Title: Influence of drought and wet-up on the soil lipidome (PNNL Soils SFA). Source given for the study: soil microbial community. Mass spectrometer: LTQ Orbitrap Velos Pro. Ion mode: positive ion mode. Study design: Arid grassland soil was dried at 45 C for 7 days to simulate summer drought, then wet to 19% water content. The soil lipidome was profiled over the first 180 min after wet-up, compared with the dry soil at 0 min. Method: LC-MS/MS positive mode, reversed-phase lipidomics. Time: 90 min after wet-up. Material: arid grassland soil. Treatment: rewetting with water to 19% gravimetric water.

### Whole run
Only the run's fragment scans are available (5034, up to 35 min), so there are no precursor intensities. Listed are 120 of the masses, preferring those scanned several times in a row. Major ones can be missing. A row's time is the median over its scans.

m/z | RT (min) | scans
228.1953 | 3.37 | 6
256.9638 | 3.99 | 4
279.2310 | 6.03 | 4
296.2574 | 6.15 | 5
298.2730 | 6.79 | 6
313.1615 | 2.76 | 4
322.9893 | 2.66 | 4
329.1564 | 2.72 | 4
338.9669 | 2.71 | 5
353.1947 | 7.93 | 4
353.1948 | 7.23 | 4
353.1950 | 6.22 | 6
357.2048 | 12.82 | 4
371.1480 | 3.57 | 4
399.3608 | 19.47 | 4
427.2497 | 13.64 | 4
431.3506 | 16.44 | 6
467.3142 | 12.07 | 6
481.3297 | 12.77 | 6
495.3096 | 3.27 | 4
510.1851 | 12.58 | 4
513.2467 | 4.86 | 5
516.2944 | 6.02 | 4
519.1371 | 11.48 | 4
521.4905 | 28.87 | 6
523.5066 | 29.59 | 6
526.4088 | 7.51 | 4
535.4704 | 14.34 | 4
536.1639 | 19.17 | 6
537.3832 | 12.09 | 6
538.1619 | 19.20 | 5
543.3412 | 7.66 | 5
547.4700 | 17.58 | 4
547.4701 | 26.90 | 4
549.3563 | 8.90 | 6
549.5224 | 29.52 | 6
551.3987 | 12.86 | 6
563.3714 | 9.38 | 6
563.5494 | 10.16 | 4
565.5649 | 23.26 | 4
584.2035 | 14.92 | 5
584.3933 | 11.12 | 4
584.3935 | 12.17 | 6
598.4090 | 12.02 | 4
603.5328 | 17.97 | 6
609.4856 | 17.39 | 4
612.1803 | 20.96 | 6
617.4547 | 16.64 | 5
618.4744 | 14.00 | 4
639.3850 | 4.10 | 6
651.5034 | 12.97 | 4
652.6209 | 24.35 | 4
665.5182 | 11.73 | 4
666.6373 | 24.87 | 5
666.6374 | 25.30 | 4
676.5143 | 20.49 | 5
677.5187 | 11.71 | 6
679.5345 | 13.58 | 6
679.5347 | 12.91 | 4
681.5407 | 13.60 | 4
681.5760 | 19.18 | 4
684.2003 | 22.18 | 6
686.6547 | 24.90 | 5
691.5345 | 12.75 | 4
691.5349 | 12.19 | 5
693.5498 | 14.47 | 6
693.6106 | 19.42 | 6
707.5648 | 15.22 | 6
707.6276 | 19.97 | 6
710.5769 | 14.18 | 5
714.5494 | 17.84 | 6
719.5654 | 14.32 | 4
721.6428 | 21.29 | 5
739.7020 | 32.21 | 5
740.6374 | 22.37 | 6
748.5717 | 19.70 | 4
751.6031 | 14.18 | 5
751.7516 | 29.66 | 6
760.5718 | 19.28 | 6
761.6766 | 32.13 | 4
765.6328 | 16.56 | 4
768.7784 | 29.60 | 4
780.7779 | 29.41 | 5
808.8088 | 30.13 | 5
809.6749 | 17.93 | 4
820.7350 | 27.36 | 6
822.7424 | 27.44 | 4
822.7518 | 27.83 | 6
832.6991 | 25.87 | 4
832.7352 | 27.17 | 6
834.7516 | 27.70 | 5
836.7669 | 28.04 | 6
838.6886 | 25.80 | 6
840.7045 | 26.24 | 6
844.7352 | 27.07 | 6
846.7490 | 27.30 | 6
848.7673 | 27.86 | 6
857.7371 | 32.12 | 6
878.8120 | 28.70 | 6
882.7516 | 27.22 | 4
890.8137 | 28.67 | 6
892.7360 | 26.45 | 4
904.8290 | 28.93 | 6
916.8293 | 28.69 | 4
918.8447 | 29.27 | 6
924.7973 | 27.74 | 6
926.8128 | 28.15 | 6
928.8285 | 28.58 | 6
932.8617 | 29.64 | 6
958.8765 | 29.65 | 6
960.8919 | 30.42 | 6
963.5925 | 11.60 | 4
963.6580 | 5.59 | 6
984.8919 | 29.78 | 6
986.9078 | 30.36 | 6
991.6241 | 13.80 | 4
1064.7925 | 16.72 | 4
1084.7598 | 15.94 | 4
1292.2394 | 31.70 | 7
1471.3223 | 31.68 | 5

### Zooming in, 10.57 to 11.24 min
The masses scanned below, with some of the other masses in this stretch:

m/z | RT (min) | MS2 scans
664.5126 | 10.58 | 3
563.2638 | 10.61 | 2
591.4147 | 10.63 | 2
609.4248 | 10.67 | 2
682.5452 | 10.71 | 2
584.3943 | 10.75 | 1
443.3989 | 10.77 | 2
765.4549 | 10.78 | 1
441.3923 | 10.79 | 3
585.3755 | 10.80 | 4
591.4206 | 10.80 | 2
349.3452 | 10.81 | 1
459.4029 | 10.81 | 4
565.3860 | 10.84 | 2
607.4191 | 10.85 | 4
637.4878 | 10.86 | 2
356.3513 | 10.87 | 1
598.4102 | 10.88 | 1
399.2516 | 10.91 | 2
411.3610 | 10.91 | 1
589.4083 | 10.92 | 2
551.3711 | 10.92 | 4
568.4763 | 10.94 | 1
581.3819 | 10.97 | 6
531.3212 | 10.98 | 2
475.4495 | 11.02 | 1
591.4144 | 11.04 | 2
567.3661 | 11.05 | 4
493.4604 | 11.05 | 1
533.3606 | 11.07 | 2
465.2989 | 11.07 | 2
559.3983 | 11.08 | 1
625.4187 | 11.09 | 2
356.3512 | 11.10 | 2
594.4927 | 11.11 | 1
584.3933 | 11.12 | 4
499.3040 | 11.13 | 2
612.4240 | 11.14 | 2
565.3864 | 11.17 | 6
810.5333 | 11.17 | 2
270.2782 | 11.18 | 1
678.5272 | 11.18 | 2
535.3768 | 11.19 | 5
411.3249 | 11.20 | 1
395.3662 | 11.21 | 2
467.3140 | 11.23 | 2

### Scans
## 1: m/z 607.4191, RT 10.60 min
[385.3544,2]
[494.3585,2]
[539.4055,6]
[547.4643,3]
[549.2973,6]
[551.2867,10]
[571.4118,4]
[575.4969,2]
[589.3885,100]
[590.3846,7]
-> Ion formula probably C35H59O8+. This scan alone may not settle the call. Some main peaks are unassigned, so the spectrum may be mixed.

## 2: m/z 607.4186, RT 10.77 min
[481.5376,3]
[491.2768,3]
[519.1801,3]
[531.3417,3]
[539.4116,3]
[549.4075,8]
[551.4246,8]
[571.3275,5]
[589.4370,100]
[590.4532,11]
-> Ion formula probably C35H59O8+. This scan alone may not settle the call. Some main peaks are unassigned, so the spectrum may be mixed.

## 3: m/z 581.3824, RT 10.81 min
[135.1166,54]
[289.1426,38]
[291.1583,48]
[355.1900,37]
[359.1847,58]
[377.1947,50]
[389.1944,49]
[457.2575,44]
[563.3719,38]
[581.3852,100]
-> Losses from the precursor: H2O to 563.3719. Ion formula probably C36H53O6+. (p = 0.88)

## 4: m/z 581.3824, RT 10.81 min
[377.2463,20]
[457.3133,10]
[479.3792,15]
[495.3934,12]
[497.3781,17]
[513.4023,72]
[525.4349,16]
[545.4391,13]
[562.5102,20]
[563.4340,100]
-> Ion formula probably C36H53O6+. Some main peaks are unassigned, so the spectrum may be mixed.

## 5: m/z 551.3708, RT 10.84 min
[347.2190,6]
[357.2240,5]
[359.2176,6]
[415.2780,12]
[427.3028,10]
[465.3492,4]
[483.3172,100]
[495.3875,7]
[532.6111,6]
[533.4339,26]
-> Ion formula probably C35H51O5+. This scan alone may not settle the call. Some main peaks are unassigned, so the spectrum may be mixed.

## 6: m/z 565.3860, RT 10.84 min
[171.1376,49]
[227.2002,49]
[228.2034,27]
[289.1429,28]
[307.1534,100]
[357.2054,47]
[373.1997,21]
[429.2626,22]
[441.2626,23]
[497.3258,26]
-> Losses from the precursor: C5H8 to 497.3258. Ion formula probably C36H53O5+. (p = 0.74)

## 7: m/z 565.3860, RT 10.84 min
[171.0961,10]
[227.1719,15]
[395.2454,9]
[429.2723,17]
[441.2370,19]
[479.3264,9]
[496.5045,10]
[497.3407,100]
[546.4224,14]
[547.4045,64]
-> Ion formula probably C36H53O5+. This scan alone may not settle the call.

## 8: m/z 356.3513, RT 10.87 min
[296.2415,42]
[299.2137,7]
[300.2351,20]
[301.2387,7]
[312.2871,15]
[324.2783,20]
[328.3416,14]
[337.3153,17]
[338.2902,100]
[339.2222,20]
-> Ion formula probably C22H46NO2+.

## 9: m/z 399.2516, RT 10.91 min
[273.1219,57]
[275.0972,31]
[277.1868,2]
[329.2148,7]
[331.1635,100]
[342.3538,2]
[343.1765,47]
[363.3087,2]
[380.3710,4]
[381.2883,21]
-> Ion formula C25H35O4+; adduct and structure open. This scan alone may not settle the call. Some main peaks are unassigned, so the spectrum may be mixed.

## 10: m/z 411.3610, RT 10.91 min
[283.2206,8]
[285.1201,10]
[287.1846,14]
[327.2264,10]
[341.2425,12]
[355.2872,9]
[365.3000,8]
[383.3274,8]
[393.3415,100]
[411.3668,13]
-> Ion formula probably C29H47O+. This scan alone may not settle the call. Some main peaks are unassigned, so the spectrum may be mixed.

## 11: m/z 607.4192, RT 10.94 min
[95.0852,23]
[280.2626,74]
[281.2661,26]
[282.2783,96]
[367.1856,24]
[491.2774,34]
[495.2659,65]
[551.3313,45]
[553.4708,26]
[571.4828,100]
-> Ion formula probably C35H59O8+. This scan alone may not settle the call. Some main peaks are unassigned, so the spectrum may be mixed.

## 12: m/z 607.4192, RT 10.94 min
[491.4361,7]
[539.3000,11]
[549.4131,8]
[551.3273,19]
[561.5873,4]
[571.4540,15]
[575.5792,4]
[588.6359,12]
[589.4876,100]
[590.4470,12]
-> Ion formula probably C35H59O8+. This scan alone may not settle the call. Some main peaks are unassigned, so the spectrum may be mixed.

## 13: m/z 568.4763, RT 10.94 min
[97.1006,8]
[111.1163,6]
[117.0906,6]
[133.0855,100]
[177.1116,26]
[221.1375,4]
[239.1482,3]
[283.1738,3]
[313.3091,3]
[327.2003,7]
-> Tentatively CCCCCCCCCCCCCCCCOCCOCCOCCOCCOCCOCCOCCO or a related isomer (C30H62O8, [M+NH4]+). (p = 0.64) Likely class: Organooxygen compounds.

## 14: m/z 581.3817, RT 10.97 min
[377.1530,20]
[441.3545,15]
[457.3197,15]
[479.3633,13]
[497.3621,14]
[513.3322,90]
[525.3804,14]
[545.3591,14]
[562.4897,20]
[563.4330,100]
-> Losses from the precursor: 2 H2O to 545.3591. Ion formula probably C36H53O6+. This scan alone may not settle the call.

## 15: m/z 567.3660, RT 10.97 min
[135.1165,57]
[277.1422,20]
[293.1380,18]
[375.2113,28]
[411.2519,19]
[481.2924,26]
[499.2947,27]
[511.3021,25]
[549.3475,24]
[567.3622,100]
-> Losses from the precursor: C4H8 to 511.3021. Fragments with one fitting formula: 135.1165 C10H15+. Formula: undetermined. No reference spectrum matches.

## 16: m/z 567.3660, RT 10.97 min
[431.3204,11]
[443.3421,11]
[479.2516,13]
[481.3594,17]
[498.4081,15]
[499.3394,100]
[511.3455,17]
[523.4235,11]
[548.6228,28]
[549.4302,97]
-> Ion formula probably C35H51O6+. This scan alone may not settle the call. Some main peaks are unassigned, so the spectrum may be mixed.

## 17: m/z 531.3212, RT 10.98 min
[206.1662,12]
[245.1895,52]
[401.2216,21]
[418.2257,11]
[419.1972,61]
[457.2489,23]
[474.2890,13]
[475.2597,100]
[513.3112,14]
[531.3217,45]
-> Losses from the precursor: H2O to 513.3112, C4H8 to 475.2597. Formula candidates: C31H48O5P+ 0.48. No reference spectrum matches.

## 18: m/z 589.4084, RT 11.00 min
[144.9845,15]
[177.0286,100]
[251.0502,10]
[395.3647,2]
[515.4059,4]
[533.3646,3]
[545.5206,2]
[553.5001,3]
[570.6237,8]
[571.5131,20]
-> Ion formula probably C30H62KO8+. Another ion of the same compound would help confirm this. Some main peaks are unassigned, so the spectrum may be mixed.

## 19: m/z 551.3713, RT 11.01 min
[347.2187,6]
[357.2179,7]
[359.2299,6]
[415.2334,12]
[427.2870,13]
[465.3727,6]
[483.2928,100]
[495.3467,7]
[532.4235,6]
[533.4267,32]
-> Ion formula probably C35H51O5+. This scan alone may not settle the call. Some main peaks are unassigned, so the spectrum may be mixed.

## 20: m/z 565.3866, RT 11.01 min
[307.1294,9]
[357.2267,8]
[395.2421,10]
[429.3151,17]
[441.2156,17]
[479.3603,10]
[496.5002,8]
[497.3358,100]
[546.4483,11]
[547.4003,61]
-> Ion formula probably C36H53O5+. This scan alone may not settle the call. Some main peaks are unassigned, so the spectrum may be mixed.

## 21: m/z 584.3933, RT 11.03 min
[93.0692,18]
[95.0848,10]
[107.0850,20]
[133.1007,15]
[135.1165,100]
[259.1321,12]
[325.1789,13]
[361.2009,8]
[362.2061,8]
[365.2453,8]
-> Ion formula probably C35H54NO6+. Another ion of the same compound would help confirm this. (p = 0.54)

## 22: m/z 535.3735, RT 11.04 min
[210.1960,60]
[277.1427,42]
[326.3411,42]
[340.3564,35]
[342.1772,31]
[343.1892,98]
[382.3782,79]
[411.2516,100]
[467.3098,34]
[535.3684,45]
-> Losses from the precursor: C5H8 to 467.3098. Ion formula probably C35H51O4+. This scan alone may not settle the call.

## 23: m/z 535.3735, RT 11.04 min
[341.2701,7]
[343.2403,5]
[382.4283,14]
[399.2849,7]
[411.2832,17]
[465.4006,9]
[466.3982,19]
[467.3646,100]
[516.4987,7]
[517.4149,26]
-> Ion formula probably C35H51O4+. This scan alone may not settle the call.

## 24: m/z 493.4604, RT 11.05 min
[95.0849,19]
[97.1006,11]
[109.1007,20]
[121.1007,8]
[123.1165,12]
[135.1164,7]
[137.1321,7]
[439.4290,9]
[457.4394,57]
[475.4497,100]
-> Losses from the precursor: H2O to 475.4497, 2 H2O to 457.4394. Fragment formulas: 475.4497 C32H59O2+, 457.4394 C32H57O+. A weak lead: FA 32:2;O, C32H60O3, [M+H]+. (p = 0.80)

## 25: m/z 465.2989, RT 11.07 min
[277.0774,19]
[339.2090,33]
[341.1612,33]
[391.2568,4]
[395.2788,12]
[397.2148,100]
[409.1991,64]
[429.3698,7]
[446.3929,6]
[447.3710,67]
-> Ion formula probably C30H41O4+. This scan alone may not settle the call. Some main peaks are unassigned, so the spectrum may be mixed.

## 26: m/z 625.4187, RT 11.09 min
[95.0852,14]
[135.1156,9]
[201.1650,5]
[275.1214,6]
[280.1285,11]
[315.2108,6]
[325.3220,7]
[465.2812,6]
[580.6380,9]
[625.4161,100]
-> Ion formula probably C37H57N2O6+. This scan alone may not settle the call.

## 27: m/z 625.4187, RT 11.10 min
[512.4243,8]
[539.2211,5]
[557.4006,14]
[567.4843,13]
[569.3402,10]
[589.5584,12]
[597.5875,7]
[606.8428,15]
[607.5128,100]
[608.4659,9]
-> Ion formula probably C37H57N2O6+. This scan alone may not settle the call. Some main peaks are unassigned, so the spectrum may be mixed.

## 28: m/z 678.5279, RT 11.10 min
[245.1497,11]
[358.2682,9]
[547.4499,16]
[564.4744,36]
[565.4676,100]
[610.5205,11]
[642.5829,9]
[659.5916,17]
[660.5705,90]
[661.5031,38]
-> Reads as inorganic or metal-containing ion. This scan alone may not settle the call. (p = 0.78)

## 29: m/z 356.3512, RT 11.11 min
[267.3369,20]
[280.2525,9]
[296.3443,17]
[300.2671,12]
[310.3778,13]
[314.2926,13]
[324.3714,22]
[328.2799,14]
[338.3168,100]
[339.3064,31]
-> Ion formula C22H46NO2+; adduct and structure open.

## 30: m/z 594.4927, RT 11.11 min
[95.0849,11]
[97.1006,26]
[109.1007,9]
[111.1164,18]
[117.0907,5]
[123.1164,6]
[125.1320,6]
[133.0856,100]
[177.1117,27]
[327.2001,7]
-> Fragment formulas: 111.1164 C8H15+, 97.1006 C7H13+, 95.0849 C7H11+. Tentatively CCCCCCCCC=CCCCCCCCCOCCOCCOCCOCCOCCOCCOCCO or a related isomer (C32H64O8, [M+NH4]+). (p = 0.58)

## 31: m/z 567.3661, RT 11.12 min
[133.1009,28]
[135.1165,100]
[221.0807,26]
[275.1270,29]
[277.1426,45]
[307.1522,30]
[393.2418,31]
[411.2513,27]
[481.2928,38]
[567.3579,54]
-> Formula candidates: C35H51O6+ 0.68. If C35H51O6+: peaks explained: 481.2928 C30H41O5+, 277.1426 C16H21O4+, 135.1165 C10H15+. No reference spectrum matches.

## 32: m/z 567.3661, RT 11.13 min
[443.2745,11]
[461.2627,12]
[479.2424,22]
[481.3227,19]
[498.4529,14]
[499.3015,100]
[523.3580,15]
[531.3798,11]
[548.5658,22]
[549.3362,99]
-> Ion formula probably C35H51O6+. This scan alone may not settle the call. Some main peaks are unassigned, so the spectrum may be mixed.

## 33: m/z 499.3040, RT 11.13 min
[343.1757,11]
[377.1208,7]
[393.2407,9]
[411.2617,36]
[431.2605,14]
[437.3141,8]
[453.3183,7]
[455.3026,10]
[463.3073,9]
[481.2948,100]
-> Losses from the precursor: H2O to 481.2948. Likely formula C30H42O6 ([M+H]+, ion C30H43O6+). This scan alone may not settle the call. (p = 0.82)

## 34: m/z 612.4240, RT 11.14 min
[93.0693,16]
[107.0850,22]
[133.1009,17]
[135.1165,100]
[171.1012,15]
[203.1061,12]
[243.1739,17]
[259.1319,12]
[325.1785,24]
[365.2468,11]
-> Fragments with one fitting formula: 171.1012 C9H15O3+, 135.1165 C10H15+, 133.1009 C10H13+, 107.0850 C8H11+, 93.0693 C7H9+. Formula candidates: C37H58NO6+ 0.83. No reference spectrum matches.

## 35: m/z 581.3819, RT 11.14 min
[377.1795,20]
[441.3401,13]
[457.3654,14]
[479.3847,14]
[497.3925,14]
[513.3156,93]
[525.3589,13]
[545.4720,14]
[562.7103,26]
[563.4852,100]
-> Ion formula probably C36H53O6+. This scan alone may not settle the call. Some main peaks are unassigned, so the spectrum may be mixed.

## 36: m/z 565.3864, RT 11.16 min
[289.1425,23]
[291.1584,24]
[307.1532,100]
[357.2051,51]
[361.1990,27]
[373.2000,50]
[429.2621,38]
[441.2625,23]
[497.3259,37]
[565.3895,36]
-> Losses from the precursor: C5H8 to 497.3259. Likely formula C36H52O5 ([M+H]+, ion C36H53O5+). (p = 0.74). Likely class: Prenol lipids.
Possible structures for C36H52O5 [M+H]+ (probability):
  CCC(C)C(=O)C12C(=O)C3=C(OC(C)(C)C4OC34)C(CC=C(C)C)(CC(CC=C(C)C)C1(C)CCC=C(C)C)C2=O (in silico) 10%
  CCC(C)C(=O)C12C(=O)C3(CC=C(C)CCC=C(C)C)CC(C(C4OC4(C)C)C(CC=C(C)C)(C3=O)C1=O)C2(C)C 4%
  something else 86%

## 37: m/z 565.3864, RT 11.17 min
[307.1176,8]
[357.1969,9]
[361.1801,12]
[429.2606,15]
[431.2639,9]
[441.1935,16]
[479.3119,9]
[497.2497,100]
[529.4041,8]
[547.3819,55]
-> Ion formula probably C36H53O5+. This scan alone may not settle the call. Some main peaks are unassigned, so the spectrum may be mixed.

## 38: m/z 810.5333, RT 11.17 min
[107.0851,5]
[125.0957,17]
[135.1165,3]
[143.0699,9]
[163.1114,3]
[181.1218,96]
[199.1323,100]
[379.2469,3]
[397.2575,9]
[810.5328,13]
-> Tentatively CCC1CC2CCC(O2)C(C)C(=O)OC(C(C)C)CC2CCC(O2)C(C)C(=O)OC(CC)CC2CCC(O2)C(C)C(=O)OC(C)CC2CCC(O2)C(C)C(=O)O1 or a related isomer (C44H72O12, [M+NH4]+). (p = 0.53)

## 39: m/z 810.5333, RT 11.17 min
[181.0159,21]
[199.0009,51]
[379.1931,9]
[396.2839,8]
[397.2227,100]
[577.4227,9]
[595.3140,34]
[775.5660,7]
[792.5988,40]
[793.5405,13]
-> Ion formula C44H76NO12+; adduct and structure open. This scan alone may not settle the call.

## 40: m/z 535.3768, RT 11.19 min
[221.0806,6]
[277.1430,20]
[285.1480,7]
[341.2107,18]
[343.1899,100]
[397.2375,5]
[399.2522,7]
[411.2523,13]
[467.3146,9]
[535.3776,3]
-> Ion formula probably C35H51O4+. (p = 0.76) Likely class: Prenol lipids.

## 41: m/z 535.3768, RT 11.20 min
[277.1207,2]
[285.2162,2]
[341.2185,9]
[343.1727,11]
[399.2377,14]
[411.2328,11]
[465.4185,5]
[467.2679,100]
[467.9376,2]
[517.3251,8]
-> Ion formula probably C35H51O4+. This scan alone may not settle the call. Some main peaks are unassigned, so the spectrum may be mixed.

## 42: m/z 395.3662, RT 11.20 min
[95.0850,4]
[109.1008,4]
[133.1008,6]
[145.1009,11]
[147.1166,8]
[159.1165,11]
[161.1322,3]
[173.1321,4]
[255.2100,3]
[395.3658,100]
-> Ion formula probably C29H47+. (p = 0.88). Likely class: Steroids and steroid derivatives.
Possible structures (probability):
  Ikshusterol, CCC(CCC(C)C1CCC2C3C(O)C=C4CC(O)CCC4(C)C3CCC12C)C(C)C as [M+H-2H2O]+ 19%
  Stigmast-4-ene-3,6-diol, CCC(CCC(C)C1CCC2C3CC(O)C4=CC(O)CCC4(C)C3CCC12C)C(C)C as [M+H-2H2O]+ 4%
  CCC(CCC(C)C1CCC2C3C=CC4=CC=CCC4(C)C3CCC12C)C(C)C as [M+H]+ 4%
  something else 73%

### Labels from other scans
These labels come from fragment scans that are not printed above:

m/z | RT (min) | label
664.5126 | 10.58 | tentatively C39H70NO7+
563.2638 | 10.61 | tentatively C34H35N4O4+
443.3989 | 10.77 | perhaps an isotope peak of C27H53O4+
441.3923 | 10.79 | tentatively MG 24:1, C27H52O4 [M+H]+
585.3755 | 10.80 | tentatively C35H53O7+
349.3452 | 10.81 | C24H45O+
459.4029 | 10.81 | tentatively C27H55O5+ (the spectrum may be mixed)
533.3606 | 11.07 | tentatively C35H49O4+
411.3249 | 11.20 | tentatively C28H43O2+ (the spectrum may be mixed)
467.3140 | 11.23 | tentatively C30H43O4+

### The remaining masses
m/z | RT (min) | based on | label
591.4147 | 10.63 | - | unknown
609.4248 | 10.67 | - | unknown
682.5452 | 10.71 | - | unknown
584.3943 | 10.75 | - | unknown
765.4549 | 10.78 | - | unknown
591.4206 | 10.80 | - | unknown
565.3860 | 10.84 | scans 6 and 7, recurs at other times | tentatively C36H53O5+ (perhaps background, or a peak's tail)
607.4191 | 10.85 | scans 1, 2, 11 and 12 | tentatively C35H59O8+ (the spectrum may be mixed)
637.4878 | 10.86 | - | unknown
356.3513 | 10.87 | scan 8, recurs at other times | tentatively C22H46NO2+ (perhaps background, or a peak's tail)
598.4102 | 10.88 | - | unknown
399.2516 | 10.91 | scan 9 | probably C25H35O4+ (the spectrum may be mixed)
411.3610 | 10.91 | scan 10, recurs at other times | tentatively C29H47O+ (the spectrum may be mixed) (perhaps background, or a peak's tail)
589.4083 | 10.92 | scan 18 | tentatively C30H62KO8+ (the spectrum may be mixed)
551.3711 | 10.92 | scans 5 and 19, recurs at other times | tentatively C35H51O5+ (the spectrum may be mixed) (perhaps background, or a peak's tail)
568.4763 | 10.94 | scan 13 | tentatively CCCCCCCCCCCCCCCCOCCOCCOCCOCCOCCOCCOCCO or an isomer, C30H62O8 [M+NH4]+, usually a lab contaminant
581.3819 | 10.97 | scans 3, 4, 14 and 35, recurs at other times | tentatively C36H53O6+ (perhaps background, or a peak's tail)
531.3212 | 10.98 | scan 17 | unknown
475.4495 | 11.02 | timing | probably [M+H-H2O]+ of the molecule that gives 493.4604 (tentatively FA 32:2;O)
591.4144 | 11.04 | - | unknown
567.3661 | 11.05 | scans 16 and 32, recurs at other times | tentatively C35H51O6+ (the spectrum may be mixed) (perhaps background, or a peak's tail)
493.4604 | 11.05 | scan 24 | tentatively FA 32:2;O, C32H60O3 [M+H]+
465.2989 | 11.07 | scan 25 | tentatively C30H41O4+ (the spectrum may be mixed)
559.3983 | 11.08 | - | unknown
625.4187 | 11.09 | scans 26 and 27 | tentatively C37H57N2O6+
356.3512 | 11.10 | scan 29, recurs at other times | probably C22H46NO2+ (perhaps background, or a peak's tail)
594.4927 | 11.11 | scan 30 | tentatively CCCCCCCCC=CCCCCCCCCOCCOCCOCCOCCOCCOCCOCCO or an isomer, C32H64O8 [M+NH4]+, usually a lab contaminant
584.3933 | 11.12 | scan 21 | tentatively C35H54NO6+
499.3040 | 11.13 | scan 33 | probably C30H42O6 [M+H]+
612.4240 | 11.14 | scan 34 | unknown
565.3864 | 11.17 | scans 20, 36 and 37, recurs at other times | probably C36H52O5 [M+H]+ (perhaps background, or a peak's tail)
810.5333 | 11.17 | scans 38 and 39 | tentatively CCC1CC2CCC(O2)C(C)C(=O)OC(C(C)C)CC2CCC(O2)C(C)C(=O)OC(CC)CC2CCC(O2)C(C)C(=O)OC(C)CC2CCC(O2)C(C)C(=O)O1 or an isomer, C44H72O12 [M+NH4]+
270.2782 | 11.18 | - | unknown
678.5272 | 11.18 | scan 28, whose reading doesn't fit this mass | unknown
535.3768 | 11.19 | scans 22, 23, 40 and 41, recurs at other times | tentatively C35H51O4+ (perhaps background, or a peak's tail)
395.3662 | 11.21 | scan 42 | tentatively C29H47+

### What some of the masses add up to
- At 11.05 min, 2 masses probably come from one molecule, tentatively FA 32:2;O (C32H60O3): 493.4604 [M+H]+ and 475.4495 [M+H-H2O]+.